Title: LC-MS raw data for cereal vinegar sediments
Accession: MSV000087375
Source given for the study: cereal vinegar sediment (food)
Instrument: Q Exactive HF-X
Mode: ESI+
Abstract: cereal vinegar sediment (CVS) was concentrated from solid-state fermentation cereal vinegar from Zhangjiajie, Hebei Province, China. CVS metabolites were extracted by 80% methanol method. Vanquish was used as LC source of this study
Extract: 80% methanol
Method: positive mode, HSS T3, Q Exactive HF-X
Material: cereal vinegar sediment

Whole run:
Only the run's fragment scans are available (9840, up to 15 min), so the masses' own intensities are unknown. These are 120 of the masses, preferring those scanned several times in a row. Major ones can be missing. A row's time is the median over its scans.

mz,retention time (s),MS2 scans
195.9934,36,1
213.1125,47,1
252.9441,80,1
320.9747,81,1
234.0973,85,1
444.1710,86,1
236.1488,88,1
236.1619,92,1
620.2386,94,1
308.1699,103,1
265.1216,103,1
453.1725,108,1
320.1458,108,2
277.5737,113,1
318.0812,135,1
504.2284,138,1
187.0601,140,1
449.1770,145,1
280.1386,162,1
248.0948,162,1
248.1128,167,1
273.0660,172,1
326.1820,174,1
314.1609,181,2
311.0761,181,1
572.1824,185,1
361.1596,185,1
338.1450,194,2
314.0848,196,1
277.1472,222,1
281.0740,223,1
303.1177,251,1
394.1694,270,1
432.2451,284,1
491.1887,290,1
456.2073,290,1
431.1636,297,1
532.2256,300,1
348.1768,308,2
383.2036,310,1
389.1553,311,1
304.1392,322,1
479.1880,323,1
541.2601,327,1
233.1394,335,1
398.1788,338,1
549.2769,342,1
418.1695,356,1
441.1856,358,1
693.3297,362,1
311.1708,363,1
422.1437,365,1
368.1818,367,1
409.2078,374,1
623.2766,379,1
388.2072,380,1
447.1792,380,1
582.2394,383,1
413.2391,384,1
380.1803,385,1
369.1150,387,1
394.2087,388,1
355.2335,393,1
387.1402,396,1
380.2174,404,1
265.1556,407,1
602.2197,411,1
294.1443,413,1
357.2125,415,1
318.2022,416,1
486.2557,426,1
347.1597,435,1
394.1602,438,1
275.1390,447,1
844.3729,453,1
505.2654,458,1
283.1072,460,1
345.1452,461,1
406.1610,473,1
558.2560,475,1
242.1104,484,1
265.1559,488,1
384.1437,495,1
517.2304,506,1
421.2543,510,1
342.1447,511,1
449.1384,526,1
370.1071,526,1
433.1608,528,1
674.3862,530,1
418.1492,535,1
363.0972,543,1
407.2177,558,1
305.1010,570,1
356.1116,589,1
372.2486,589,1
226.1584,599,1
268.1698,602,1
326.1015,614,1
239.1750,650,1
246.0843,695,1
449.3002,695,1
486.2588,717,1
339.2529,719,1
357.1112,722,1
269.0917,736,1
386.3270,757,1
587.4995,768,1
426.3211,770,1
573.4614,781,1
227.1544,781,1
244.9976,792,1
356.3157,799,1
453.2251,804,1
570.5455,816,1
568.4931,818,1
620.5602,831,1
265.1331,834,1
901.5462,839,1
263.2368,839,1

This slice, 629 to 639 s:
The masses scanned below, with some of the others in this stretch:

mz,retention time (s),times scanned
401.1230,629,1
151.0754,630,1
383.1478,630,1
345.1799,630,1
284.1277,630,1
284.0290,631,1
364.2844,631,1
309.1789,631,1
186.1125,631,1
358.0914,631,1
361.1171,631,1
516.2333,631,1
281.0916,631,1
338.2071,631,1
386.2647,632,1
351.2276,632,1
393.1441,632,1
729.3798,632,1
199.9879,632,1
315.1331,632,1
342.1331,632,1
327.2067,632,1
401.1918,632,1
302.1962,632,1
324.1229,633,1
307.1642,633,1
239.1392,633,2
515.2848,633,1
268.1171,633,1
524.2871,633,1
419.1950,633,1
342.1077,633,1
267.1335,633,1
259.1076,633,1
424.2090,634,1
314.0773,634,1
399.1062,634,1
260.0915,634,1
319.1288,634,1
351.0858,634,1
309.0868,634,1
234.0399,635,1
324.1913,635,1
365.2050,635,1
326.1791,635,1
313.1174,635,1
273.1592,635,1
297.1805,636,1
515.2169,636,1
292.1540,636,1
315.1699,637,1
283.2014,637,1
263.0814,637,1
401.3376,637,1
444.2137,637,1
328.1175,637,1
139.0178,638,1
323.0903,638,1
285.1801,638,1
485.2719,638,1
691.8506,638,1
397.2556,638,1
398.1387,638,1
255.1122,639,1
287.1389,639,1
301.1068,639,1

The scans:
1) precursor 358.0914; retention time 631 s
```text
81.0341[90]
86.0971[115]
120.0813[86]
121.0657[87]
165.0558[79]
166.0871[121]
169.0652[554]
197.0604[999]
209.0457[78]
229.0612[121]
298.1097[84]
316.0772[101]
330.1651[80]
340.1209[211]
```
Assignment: Fragments with one fitting formula: 166.0871 C9H12NO2+, 121.0657 C8H9O+, 120.0813 C8H10N+, 86.0971 C5H12N+, 81.0341 C5H5O+. Candidate ion formulas, none certain: C18H16NO7+ 0.39.

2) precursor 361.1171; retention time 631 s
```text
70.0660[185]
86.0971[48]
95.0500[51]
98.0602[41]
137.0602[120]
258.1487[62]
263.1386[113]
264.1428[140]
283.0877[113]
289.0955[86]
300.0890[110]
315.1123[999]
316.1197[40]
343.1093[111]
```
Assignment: Mass differences fit H2O to 343.1093, CH2O2 to 315.1123. Fragments with one fitting formula: 95.0500 C6H7O+, 70.0660 C4H8N+.

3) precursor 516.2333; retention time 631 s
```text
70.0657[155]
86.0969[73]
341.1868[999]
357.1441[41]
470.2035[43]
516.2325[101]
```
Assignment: Fragments with one fitting formula: 86.0969 C5H12N+, 70.0657 C4H8N+. Candidate ion formulas, none certain: C26H34N3O8+ 0.15.

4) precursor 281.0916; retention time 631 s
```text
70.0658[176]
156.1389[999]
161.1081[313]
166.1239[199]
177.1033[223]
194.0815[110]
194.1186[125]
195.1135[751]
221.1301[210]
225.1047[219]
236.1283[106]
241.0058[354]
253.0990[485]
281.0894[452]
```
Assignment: Tentative composition C16H13N2O3+. Another ion of the same compound would help confirm this.

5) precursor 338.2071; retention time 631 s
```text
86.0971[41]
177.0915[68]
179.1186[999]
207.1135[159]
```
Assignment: Candidate ion formulas, none certain: C17H28N3O4+ 0.64. The first would be C17H27N3O4 as [M+H]+. Under C17H28N3O4+: fragments: 207.1135 C11H15N2O2+, 179.1186 C10H15N2O+, 177.0915 C11H13O2+, 86.0971 C5H12N+.

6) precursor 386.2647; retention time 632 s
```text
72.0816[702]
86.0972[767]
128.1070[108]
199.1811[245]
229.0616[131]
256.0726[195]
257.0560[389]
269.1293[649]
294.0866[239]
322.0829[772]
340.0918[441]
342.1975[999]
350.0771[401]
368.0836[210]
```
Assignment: Ion formula C19H36N3O5+; adduct and structure open. A better scan would help confirm this. Some main peaks are unassigned, so the spectrum may be mixed.

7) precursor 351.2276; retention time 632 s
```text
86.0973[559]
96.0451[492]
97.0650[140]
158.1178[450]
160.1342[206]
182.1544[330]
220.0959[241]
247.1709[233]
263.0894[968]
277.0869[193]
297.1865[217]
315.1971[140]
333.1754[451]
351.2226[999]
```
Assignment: Fragments with one fitting formula: 160.1342 C8H18NO2+, 158.1178 C8H16NO2+, 97.0650 C6H9O+, 96.0451 C5H6NO+, 86.0973 C5H12N+.

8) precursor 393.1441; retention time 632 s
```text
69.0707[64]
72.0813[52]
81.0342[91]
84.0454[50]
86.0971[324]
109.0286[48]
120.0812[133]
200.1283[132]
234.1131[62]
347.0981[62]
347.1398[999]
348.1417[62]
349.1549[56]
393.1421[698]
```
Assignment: Mass differences fit CH2O2 to 347.1398. Candidate ion formulas, none certain: C22H21N2O5+ 0.86. The first would be C22H20N2O5 as [M+H]+. Under C22H21N2O5+: peaks explained: 347.1398 C21H19N2O3+, 234.1131 C13H16NO3+, 120.0812 C8H10N+, 109.0286 C6H5O2+, 86.0971 C5H12N+, 84.0454 C4H6NO+, 81.0342 C5H5O+, 72.0813 C4H10N+, 69.0707 C5H9+.

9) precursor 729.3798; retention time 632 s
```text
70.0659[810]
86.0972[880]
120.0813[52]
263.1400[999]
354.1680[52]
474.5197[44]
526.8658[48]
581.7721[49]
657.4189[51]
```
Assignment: Fragments with one fitting formula: 120.0813 C8H10N+, 86.0972 C5H12N+, 70.0659 C4H8N+. Candidate ion formulas, none certain: C35H57N2O14+ 0.22.

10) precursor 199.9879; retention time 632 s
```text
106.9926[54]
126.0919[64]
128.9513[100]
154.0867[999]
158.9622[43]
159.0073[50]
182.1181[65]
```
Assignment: Unknown.

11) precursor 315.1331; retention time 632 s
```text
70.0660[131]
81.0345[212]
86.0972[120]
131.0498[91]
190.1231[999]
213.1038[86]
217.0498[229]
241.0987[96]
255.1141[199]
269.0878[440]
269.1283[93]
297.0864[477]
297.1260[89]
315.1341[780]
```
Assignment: Mass differences fit C2H4O2 to 255.1141. Fragments with one fitting formula: 86.0972 C5H12N+.

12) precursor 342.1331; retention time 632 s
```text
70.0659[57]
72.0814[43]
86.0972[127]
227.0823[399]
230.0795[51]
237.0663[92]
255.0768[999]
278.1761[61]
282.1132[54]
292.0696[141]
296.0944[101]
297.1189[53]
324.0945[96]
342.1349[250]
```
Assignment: Fragments with one fitting formula: 86.0972 C5H12N+, 70.0659 C4H8N+.

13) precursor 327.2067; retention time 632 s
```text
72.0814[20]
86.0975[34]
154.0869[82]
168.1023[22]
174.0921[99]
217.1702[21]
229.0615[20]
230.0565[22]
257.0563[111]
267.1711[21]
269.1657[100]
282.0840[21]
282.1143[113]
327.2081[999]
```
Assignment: Likely metal adduct ion. Estimated probability 0.54.

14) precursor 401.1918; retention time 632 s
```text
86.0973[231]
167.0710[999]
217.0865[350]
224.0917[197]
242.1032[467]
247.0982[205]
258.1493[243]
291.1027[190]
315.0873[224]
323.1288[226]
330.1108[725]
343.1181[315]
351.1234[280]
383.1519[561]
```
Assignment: Fragments with one fitting formula: 86.0973 C5H12N+.

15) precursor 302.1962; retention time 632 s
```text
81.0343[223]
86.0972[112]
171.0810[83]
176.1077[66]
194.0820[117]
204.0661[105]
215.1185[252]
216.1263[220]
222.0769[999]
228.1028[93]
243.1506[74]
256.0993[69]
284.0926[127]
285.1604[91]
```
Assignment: Tentative composition C15H28NO5+. A better scan would help confirm this. Some main peaks are unassigned, so the spectrum may be mixed.

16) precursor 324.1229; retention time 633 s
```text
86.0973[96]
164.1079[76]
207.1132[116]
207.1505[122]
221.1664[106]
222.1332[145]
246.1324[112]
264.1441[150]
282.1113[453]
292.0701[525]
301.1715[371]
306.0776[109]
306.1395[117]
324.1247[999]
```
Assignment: Fragments with one fitting formula: 164.1079 C10H14NO+, 86.0973 C5H12N+.

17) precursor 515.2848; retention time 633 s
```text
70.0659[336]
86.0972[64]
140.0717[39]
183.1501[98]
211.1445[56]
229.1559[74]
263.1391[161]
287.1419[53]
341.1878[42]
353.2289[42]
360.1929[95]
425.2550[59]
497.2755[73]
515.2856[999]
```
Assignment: Fragments with one fitting formula: 140.0717 C7H10NO2+, 86.0972 C5H12N+, 70.0659 C4H8N+.

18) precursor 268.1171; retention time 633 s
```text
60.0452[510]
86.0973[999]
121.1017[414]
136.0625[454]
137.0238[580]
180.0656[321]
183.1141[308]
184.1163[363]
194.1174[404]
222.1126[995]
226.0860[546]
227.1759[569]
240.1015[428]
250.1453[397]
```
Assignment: Tentative composition C13H18NO5+.

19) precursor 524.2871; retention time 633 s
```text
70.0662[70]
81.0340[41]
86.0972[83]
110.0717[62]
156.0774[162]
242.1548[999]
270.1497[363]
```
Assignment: Fragments with one fitting formula: 156.0774 C6H10N3O2+, 110.0717 C5H8N3+, 86.0972 C5H12N+. Candidate ion formulas, none certain: C28H38N5O5+ 0.10.

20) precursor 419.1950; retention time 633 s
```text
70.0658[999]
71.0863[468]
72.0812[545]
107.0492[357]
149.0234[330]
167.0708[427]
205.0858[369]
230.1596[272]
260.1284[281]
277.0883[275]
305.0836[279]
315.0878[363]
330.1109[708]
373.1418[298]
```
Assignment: Fragments with one fitting formula: 107.0492 C7H7O+, 72.0812 C4H10N+, 71.0863 C5H11+, 70.0658 C4H8N+.

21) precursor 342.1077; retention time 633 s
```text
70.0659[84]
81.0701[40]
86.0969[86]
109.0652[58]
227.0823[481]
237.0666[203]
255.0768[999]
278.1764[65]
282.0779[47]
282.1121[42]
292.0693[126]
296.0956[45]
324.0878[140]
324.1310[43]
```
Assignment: Fragments with one fitting formula: 109.0652 C7H9O+, 86.0969 C5H12N+, 70.0659 C4H8N+.

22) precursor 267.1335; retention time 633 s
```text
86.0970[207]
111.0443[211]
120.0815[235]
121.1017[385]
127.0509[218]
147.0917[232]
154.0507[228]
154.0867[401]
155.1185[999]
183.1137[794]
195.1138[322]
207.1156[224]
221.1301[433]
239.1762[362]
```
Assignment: Ion C13H19N2O4+, likely [M+H]+ of C13H18N2O4; structure open. Estimated probability 0.84.
Annotated peaks:
86.0970 = C5H12N+ (C8H7NO4 lost)
111.0443 = C6H7O2+ (C7H12N2O2 lost)
120.0815 = C8H10N+ (C5H9NO4 lost)
121.1017 = C9H13+ (C4H6N2O4 lost)
127.0509 = C5H7N2O2+ (C8H12O2 lost)
147.0917 = C9H11N2+ (C4H8O4 lost)
154.0507 = C7H8NO3+ (C6H11NO lost)
154.0867 = C8H12NO2+ (C5H7NO2 lost)
155.1185 = C8H15N2O+ (C5H4O3 lost)
183.1137 = C9H15N2O2+ (C4H4O2 lost)
195.1138 = C10H15N2O2+ (C3H4O2 lost)
221.1301 = C12H17N2O2+ (CH2O2 lost)

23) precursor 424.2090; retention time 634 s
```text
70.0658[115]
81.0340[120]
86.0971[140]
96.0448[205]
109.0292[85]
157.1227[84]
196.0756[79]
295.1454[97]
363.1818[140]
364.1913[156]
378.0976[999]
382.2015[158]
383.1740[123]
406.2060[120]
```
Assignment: Fragments with one fitting formula: 157.1227 C9H17O2+, 109.0292 C6H5O2+, 96.0448 C5H6NO+, 86.0971 C5H12N+, 81.0340 C5H5O+, 70.0658 C4H8N+.

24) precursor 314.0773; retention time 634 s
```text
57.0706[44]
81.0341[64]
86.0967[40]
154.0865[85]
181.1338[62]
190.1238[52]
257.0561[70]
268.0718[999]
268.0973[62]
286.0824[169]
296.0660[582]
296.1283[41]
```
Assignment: Fragments with one fitting formula: 154.0865 C8H12NO2+, 81.0341 C5H5O+.

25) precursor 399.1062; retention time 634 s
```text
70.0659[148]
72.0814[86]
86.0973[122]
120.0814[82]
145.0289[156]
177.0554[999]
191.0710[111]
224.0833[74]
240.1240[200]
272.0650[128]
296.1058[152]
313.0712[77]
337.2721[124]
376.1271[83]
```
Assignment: Fragments with one fitting formula: 120.0814 C8H10N+, 86.0973 C5H12N+, 72.0814 C4H10N+, 70.0659 C4H8N+. Candidate ion formulas, none certain: C15H20N4O7P+ 0.22.

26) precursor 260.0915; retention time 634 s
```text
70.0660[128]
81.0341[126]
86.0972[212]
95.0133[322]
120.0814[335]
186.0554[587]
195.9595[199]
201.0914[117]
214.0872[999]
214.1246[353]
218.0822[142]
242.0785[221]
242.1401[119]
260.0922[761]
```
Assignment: [M+H]+ of C14H13NO4; a weak lead is 2-(furan-2-carbonylamino)-3-phenylpropanoic acid, O=C(NC(Cc1ccccc1)C(=O)O)c1ccco1 or something close to it. Estimated probability 0.50.
Annotated peaks:
70.0660 = C4H8N+ (C10H6O4 lost)
81.0341 = C5H5O+ (C9H9NO3 lost)
95.0133 = C5H3O2+ (C9H11NO2 lost)
120.0814 = C8H10N+ (C6H4O4 lost)
186.0554 = C11H8NO2+ (C3H6O2 lost)
201.0914 = C13H13O2+ (CHNO2 lost)
214.0872 = C13H12NO2+ (CH2O2 lost)
218.0822 = C12H12NO3+ (C2H2O lost)
260.0922 = precursor
Ranked candidates for C14H13NO4 [M+H]+:
0.23 2-(furan-2-carbonylamino)-3-phenylpropanoic acid, O=C(NC(Cc1ccccc1)C(=O)O)c1ccco1
0.77 not listed

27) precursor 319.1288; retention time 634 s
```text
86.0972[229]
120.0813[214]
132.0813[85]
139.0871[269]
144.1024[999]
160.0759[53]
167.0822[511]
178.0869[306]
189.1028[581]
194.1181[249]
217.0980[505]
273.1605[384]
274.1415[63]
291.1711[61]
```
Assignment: Candidate ion formulas, none certain: C16H19N2O5+ 0.69. The first would be C16H18N2O5 as [M+H]+. Under C16H19N2O5+: fragments: 217.0980 C12H13N2O2+, 194.1181 C11H16NO2+, 189.1028 C11H13N2O+, 178.0869 C10H12NO2+, 167.0822 C8H11N2O2+, 160.0759 C10H10NO+, 144.1024 C7H14NO2+, 139.0871 C7H11N2O+, 132.0813 C9H10N+, 120.0813 C8H10N+, 86.0972 C5H12N+.

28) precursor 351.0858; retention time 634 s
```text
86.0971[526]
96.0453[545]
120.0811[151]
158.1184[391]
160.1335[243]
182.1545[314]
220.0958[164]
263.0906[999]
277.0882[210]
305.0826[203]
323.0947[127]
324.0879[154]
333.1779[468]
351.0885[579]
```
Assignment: Mass differences fit CH2O2 to 305.0826. Fragments with one fitting formula: 160.1335 C8H18NO2+, 158.1184 C8H16NO2+, 120.0811 C8H10N+, 96.0453 C5H6NO+, 86.0971 C5H12N+.

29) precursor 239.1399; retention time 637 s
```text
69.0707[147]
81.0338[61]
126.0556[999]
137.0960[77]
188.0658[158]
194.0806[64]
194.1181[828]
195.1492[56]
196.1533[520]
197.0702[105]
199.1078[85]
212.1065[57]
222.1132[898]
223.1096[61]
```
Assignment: Tentative composition C12H19N2O3+. A better scan would help confirm this. Estimated probability 0.77.
Annotated peaks:
69.0707 = C5H9+ (C7H10N2O3 lost)
81.0338 = C5H5O+ (C7H14N2O2 lost)
126.0556 = C6H8NO2+ (C6H11NO lost)
137.0960 = C9H13O+ (C3H6N2O2 lost)
194.1181 = C11H16NO2+ (CH3NO lost)
195.1492 = C11H19N2O+ (CO2 lost)
199.1078 = C9H15N2O3+ (C3H4 lost)
222.1132 = C12H16NO3+ (NH3 lost)
223.1096 = C11H15N2O3+ (CH4 lost)

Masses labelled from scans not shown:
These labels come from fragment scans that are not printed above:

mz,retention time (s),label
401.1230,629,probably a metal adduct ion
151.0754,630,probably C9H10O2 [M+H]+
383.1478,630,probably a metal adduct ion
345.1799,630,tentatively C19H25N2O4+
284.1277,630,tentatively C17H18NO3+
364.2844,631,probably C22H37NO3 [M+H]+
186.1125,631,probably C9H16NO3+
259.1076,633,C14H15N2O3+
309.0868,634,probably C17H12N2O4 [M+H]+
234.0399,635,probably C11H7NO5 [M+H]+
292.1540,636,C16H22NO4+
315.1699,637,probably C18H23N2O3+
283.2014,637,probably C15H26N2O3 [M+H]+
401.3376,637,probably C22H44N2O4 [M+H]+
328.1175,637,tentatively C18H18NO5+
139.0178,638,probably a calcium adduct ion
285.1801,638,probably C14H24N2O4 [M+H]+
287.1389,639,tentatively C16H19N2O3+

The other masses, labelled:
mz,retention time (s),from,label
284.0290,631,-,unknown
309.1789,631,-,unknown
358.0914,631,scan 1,unknown
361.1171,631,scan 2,unknown
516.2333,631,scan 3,unknown
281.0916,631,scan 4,tentatively C16H13N2O3+
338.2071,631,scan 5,unknown
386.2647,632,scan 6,probably C19H36N3O5+ (the spectrum may be mixed)
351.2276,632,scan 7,unknown
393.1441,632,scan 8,unknown
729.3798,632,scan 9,unknown
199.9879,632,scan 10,unknown
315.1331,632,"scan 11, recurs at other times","unknown (perhaps background, or a peak's tail)"
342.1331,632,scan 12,unknown
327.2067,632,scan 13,probably a metal adduct ion
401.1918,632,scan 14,unknown
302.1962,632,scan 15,tentatively C15H28NO5+ (the spectrum may be mixed)
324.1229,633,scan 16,unknown
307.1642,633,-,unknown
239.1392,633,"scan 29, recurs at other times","tentatively C12H19N2O3+ (perhaps background, or a peak's tail)"
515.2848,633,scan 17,unknown
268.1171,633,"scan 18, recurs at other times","tentatively C13H18NO5+ (perhaps background, or a peak's tail)"
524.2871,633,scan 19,unknown
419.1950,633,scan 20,unknown
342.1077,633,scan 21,unknown
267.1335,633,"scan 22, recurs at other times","probably C13H18N2O4 [M+H]+ (perhaps background, or a peak's tail)"
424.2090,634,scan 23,unknown
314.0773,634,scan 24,unknown
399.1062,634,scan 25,unknown
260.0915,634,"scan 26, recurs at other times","tentatively 2-(furan-2-carbonylamino)-3-phenylpropanoic acid or an isomer, C14H13NO4 [M+H]+ (perhaps background, or a peak's tail)"
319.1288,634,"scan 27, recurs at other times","unknown (perhaps background, or a peak's tail)"
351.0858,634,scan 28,unknown
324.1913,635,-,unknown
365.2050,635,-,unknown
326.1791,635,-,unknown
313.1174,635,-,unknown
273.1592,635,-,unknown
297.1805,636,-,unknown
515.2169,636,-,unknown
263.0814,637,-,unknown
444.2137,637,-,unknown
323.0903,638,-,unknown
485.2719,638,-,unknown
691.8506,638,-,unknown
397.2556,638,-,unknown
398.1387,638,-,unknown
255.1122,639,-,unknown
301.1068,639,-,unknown